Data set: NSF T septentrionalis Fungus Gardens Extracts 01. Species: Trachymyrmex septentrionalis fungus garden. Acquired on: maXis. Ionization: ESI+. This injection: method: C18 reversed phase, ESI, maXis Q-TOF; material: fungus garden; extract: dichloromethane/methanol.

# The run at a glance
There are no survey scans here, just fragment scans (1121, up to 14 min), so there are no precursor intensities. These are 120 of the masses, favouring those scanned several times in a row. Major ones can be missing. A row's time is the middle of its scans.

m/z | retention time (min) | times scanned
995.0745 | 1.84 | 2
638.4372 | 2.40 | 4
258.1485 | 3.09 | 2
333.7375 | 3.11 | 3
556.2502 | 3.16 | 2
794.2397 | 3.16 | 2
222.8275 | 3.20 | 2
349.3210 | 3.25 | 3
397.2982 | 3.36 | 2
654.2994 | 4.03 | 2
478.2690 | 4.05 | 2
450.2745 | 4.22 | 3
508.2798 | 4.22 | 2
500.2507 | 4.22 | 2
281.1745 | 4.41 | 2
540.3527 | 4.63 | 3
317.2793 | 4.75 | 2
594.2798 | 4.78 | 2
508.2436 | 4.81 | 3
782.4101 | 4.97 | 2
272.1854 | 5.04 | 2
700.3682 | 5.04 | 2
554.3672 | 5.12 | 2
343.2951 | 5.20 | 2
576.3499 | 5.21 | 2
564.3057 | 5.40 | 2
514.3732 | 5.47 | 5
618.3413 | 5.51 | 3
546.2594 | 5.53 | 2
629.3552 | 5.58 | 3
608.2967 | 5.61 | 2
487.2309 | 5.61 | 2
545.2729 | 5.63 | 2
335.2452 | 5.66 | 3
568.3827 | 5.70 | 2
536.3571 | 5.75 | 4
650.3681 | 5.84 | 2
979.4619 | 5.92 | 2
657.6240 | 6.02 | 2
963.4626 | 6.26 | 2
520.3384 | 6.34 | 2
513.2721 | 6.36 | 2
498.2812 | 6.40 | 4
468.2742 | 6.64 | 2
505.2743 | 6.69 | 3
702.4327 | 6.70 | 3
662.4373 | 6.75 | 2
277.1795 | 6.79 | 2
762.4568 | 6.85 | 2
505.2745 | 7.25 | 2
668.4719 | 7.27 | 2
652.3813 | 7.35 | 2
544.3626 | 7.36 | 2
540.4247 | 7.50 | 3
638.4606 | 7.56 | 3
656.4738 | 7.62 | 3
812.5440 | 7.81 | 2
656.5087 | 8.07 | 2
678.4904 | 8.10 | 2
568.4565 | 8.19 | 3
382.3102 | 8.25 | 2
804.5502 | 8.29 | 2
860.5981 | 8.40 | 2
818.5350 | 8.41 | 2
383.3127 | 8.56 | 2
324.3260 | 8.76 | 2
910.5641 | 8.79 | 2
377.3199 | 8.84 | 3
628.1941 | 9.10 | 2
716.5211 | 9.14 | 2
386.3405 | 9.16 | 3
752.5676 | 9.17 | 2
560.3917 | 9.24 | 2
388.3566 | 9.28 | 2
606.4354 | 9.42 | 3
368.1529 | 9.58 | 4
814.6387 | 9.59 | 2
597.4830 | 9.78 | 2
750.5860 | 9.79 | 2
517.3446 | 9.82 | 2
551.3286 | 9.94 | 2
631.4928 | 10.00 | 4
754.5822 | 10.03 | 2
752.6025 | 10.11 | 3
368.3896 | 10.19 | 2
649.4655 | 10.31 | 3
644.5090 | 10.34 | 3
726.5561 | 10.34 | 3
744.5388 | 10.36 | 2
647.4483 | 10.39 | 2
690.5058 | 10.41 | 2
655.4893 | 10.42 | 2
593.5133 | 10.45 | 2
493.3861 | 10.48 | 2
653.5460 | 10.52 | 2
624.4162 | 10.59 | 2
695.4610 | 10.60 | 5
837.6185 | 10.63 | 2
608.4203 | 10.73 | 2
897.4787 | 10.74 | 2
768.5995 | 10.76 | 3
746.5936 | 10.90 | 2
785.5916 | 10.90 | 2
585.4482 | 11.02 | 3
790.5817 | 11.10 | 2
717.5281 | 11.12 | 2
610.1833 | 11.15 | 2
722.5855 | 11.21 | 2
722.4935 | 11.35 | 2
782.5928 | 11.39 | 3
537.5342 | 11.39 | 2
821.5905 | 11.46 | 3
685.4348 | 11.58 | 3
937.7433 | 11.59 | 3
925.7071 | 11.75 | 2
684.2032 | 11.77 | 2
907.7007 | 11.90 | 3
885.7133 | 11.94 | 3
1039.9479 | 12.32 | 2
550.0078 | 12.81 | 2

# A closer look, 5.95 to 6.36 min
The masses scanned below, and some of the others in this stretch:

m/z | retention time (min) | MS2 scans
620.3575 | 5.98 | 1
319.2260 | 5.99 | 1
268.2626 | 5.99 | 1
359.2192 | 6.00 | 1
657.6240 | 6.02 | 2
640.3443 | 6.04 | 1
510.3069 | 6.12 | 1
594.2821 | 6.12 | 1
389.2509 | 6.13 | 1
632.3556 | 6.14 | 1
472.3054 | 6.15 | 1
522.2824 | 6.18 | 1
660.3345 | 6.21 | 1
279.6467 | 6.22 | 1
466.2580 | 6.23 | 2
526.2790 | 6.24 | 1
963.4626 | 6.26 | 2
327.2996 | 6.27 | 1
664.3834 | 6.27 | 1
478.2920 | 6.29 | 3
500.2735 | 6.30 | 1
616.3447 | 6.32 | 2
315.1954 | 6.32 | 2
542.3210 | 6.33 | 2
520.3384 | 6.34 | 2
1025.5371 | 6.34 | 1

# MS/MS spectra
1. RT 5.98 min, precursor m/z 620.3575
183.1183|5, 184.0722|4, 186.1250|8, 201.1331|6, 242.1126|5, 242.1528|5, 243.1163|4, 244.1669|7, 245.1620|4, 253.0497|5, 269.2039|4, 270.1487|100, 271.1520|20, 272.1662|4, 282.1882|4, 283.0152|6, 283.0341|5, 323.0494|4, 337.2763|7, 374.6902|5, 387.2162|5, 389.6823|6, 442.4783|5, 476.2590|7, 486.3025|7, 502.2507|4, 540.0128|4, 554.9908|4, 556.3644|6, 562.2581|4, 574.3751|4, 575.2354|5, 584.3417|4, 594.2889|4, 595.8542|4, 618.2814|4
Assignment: Tentative composition C37H50NO7+. A better scan would help confirm this. Estimated probability 0.80.
Assigned peaks: m/z 242.1528 C16H20NO+; m/z 243.1163 C19H15+; m/z 253.0497 C15H9O4+; m/z 270.1487 C17H20NO2+; m/z 387.2162 C23H31O5+

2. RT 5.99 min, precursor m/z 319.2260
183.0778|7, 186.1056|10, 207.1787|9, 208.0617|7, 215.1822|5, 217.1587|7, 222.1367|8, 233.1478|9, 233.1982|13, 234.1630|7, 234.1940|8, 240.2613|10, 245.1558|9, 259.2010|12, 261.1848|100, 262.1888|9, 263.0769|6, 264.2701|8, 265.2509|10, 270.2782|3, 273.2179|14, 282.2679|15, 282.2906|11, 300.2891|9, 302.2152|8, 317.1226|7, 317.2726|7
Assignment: Tentative composition C20H31O3+. Estimated probability 0.89.
Candidates for C20H30O3 [M+H]+, with the chance of each: Oxymesterone, CC12CCC(=O)C(O)=C1CCC1C2CCC2(C)C1CCC2(C)O 0.18; CC1(C)OCC2(C)C(CCC3(C)C4=CC(=O)CCC4CCC32)O1 0.05; none of these 0.77
Assigned peaks: m/z 217.1587 C15H21O+; m/z 261.1848 C17H25O2+

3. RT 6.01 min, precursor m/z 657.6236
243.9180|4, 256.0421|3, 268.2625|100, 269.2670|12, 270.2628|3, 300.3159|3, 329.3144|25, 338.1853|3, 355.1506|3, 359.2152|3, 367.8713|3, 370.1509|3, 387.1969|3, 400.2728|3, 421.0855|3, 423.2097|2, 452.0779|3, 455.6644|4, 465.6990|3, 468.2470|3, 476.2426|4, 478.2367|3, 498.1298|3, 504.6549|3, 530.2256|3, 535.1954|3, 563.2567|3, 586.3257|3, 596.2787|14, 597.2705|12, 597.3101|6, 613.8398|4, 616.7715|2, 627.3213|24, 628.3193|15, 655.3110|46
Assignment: Tentative composition C38H81N4O4+. Another ion of the same compound would help confirm this. Estimated probability 0.87.
Assigned peaks: m/z 268.2625 C17H34NO+; m/z 329.3144 C19H41N2O2+

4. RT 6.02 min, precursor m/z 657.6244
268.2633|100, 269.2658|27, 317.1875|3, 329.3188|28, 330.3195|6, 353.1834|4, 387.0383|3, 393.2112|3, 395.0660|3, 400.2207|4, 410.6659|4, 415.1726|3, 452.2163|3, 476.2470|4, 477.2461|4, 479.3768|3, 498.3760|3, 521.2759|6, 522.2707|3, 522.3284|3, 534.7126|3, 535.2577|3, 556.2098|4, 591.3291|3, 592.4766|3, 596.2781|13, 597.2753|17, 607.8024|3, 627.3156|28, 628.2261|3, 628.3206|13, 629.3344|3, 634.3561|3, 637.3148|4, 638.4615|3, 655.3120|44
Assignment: Tentative composition C38H81N4O4+. Another ion of the same compound would help confirm this.

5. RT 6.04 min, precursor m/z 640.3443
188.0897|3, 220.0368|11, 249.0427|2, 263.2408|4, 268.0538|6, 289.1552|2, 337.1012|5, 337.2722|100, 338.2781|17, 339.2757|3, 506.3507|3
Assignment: Composition C29H55NO12P+; not identified further. Estimated probability 1.00. Class: Glycerophospholipids.
Assigned peaks: m/z 220.0368 C7H11NO5P+; m/z 337.2722 C21H37O3+

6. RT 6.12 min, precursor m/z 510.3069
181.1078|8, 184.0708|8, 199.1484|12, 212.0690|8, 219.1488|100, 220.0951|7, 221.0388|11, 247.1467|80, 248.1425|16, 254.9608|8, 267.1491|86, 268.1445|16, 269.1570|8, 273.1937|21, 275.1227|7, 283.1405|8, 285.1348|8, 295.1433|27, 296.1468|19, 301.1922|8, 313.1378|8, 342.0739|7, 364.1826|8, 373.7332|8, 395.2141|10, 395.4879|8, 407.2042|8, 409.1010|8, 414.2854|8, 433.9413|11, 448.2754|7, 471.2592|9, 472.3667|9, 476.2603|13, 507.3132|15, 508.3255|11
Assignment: Tentative composition C28H40N5O4+. Estimated probability 0.79.
Assigned peaks: m/z 181.1078 C8H13N4O+; m/z 184.0708 C7H10N3O3+; m/z 199.1484 C15H19+; m/z 219.1488 C13H19N2O+; m/z 248.1425 C18H18N+; m/z 267.1491 C17H19N2O+; m/z 268.1445 C16H18N3O+; m/z 283.1405 C12H19N4O4+; m/z 285.1348 C15H17N4O2+; m/z 295.1433 C18H19N2O2+; m/z 296.1468 C13H20N4O4+•; m/z 301.1922 C18H25N2O2+; m/z 414.2854 C23H36N5O2+

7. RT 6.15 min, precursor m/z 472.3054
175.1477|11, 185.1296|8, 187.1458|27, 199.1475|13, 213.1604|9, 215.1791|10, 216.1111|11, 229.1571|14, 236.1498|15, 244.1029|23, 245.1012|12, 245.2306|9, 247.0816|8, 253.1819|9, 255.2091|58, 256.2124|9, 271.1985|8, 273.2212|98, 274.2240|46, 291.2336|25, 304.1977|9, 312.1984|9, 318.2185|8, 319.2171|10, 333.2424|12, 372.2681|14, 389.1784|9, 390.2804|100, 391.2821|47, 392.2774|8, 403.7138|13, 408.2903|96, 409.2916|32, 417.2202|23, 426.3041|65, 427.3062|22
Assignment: Composition C28H42NO5+; not identified further. Estimated probability 0.99.
Assigned peaks: m/z 175.1477 C13H19+; m/z 199.1475 C15H19+; m/z 215.1791 C16H23+; m/z 236.1498 C10H22NO5+; m/z 273.2212 C19H29O+; m/z 333.2424 C21H33O3+; m/z 372.2681 C27H34N+; m/z 390.2804 C27H36NO+; m/z 392.2774 C23H38NO4+; m/z 408.2903 C27H38NO2+

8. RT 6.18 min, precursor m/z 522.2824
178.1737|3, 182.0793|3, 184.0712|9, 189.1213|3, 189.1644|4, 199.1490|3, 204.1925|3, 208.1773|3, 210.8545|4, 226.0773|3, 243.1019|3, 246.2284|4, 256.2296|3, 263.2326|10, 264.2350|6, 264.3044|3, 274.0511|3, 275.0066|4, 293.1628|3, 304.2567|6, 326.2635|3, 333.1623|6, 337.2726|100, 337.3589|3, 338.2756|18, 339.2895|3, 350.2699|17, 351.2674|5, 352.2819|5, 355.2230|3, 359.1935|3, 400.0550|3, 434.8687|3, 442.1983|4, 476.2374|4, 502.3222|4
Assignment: A weak lead: LPS 18:2, C24H44NO9P, [M+H]+. Estimated probability 0.66.
Assigned peaks: m/z 337.2726 C21H37O3+; m/z 350.2699 C21H36NO3+; m/z 442.1983 C21H33NO7P+

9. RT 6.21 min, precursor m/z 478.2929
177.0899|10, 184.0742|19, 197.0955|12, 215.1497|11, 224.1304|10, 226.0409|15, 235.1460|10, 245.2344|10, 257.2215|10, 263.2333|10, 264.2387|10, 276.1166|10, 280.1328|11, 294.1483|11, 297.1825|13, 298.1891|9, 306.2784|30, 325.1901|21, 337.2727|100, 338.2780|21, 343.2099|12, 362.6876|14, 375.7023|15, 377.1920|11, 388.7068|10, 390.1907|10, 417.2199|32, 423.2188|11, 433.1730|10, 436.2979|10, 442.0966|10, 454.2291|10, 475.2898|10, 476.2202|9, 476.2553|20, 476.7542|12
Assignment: Tentative composition C23H45NO7P+.

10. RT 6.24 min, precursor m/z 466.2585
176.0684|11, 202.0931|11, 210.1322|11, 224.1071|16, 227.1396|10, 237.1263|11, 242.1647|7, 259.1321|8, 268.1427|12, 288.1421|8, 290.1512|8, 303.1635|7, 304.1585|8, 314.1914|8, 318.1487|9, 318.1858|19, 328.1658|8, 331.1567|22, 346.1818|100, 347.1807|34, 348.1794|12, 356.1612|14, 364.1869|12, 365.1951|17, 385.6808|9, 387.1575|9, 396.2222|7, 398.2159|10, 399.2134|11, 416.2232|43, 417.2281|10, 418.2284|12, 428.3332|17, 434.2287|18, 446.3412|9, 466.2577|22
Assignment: Tentative composition C28H36NO5+.

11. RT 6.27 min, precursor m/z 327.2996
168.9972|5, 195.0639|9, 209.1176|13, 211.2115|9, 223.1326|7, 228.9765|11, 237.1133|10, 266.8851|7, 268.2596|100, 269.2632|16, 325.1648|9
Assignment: Tentative composition C19H39N2O2+. A better scan would help confirm this. Much of the strong signal is not assigned to this ion.

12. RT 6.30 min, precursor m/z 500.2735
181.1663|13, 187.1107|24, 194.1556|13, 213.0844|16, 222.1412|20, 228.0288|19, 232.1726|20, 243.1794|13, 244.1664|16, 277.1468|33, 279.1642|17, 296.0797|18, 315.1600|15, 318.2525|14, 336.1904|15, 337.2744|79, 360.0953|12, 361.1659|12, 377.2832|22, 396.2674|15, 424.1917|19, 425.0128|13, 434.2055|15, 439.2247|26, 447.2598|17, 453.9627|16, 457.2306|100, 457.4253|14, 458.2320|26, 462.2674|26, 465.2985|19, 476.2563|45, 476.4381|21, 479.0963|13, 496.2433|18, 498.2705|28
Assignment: Tentative composition C23H44NNaO7P+. A better scan would help confirm this.

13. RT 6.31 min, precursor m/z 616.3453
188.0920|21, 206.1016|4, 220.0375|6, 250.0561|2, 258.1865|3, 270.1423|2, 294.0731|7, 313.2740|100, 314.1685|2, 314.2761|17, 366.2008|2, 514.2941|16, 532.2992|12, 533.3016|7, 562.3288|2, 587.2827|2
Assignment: C27H55NO12P+; most likely C27H54NO12P as [M+H]+. No structure assigned. Estimated probability 0.86. Class: Glycerophospholipids.
Candidates for C27H54NO12P [M+H]+, with the chance of each: CCCCCCCCCCCCCCCC(=O)OCC(O)COP(=O)(O)OCCNCC1(O)OCC(O)C(O)C1O 0.41; CCCCCCCCCCCCCCCC(=O)OC(CO)COP(=O)(O)OCCNCC1(O)OCC(O)C(O)C1O 0.13; none of these 0.46
Assigned peaks: m/z 188.0920 C8H14NO4+; m/z 220.0375 C7H11NO5P+; m/z 294.0731 C10H17NO7P+; m/z 313.2740 C19H37O3+; m/z 514.2941 C26H45NO7P+

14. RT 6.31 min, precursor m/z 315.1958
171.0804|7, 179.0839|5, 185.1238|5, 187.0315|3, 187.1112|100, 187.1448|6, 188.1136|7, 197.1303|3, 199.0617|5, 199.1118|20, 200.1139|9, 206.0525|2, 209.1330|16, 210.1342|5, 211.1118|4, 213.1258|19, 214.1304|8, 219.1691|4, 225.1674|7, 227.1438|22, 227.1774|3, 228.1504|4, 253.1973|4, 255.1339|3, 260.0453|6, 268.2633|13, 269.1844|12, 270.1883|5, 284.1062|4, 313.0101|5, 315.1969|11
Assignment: C20H27O3+; most likely C20H26O3 as [M+H]+. No structure assigned. A better scan would help confirm this. Estimated probability 0.81.
Candidates for C20H26O3 [M+H]+, with the chance of each: CC(C)c1ccc2c(c1)C(=O)CC1C(C)(C(=O)O)CCCC21C 0.36; 12-Oxograndiflorenic acid, C=C1CC23CCC4C(C)(C(=O)O)CCCC4(C)C2=CC(=O)C1C3 0.03; none of these 0.61
Assigned peaks: m/z 171.0804 C12H11O+; m/z 187.1112 C13H15O+; m/z 199.1118 C14H15O+; m/z 209.1330 C16H17+; m/z 227.1438 C16H19O+; m/z 315.1969 C20H27O3+ precursor

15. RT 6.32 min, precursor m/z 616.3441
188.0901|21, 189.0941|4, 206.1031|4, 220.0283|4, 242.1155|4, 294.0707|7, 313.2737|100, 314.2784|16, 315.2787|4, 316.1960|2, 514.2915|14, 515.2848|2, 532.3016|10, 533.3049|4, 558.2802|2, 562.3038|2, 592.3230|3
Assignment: Tentative composition C27H55NO12P+. Estimated probability 0.81. Class: Glycerophospholipids.
Candidates for C27H54NO12P [M+H]+, with the chance of each: CCCCCCCCCCCCCCCC(=O)OCC(O)COP(=O)(O)OCCNCC1(O)OCC(O)C(O)C1O 0.13; CCCCCCCCCCCCCCCC(=O)OC(CO)COP(=O)(O)OCCNCC1(O)OCC(O)C(O)C1O 0.06; none of these 0.81
Assigned peaks: m/z 313.2737 C19H37O3+; m/z 514.2915 C26H45NO7P+; m/z 532.3016 C26H47NO8P+

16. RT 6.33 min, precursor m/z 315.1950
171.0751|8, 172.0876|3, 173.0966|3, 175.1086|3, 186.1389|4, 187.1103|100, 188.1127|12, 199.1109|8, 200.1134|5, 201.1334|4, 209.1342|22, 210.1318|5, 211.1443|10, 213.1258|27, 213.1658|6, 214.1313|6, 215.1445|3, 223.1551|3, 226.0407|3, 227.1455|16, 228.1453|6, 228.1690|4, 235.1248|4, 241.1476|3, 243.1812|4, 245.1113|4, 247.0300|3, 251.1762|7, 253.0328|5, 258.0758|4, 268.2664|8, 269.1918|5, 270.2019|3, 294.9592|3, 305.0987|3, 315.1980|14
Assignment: Composition C20H27O3+; not identified further. A better scan would help confirm this.

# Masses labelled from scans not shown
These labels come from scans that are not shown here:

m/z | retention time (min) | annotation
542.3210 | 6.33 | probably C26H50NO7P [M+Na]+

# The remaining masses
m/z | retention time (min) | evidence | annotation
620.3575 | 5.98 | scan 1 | tentatively C37H50NO7+
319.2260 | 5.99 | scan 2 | tentatively C20H31O3+
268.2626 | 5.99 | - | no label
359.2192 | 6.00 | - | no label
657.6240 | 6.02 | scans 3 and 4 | tentatively C38H81N4O4+
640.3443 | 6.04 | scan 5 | C29H55NO12P+
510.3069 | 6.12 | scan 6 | tentatively C28H40N5O4+
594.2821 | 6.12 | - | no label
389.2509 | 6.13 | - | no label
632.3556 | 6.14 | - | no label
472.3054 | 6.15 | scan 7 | C28H42NO5+
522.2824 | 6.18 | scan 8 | tentatively LPS 18:2, C24H44NO9P [M+H]+
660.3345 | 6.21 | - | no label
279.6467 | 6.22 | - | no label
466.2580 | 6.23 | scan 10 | tentatively C28H36NO5+
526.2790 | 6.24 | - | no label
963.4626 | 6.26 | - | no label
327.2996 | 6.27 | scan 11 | tentatively C19H39N2O2+ (the spectrum may be mixed)
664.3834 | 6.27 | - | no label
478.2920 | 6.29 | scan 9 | tentatively C23H45NO7P+
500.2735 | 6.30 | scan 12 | tentatively C23H44NNaO7P+
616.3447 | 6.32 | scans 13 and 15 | probably C27H54NO12P [M+H]+
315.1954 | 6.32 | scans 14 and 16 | probably C20H26O3 [M+H]+
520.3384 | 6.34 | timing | probably [M+H]+ of the molecule that gives 542.3210 (C26H50NO7P)
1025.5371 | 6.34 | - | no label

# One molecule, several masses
- At 6.33 min, 2 masses probably come from one molecule, C26H50NO7P: 542.3210 [M+Na]+ and 520.3384 [M+H]+.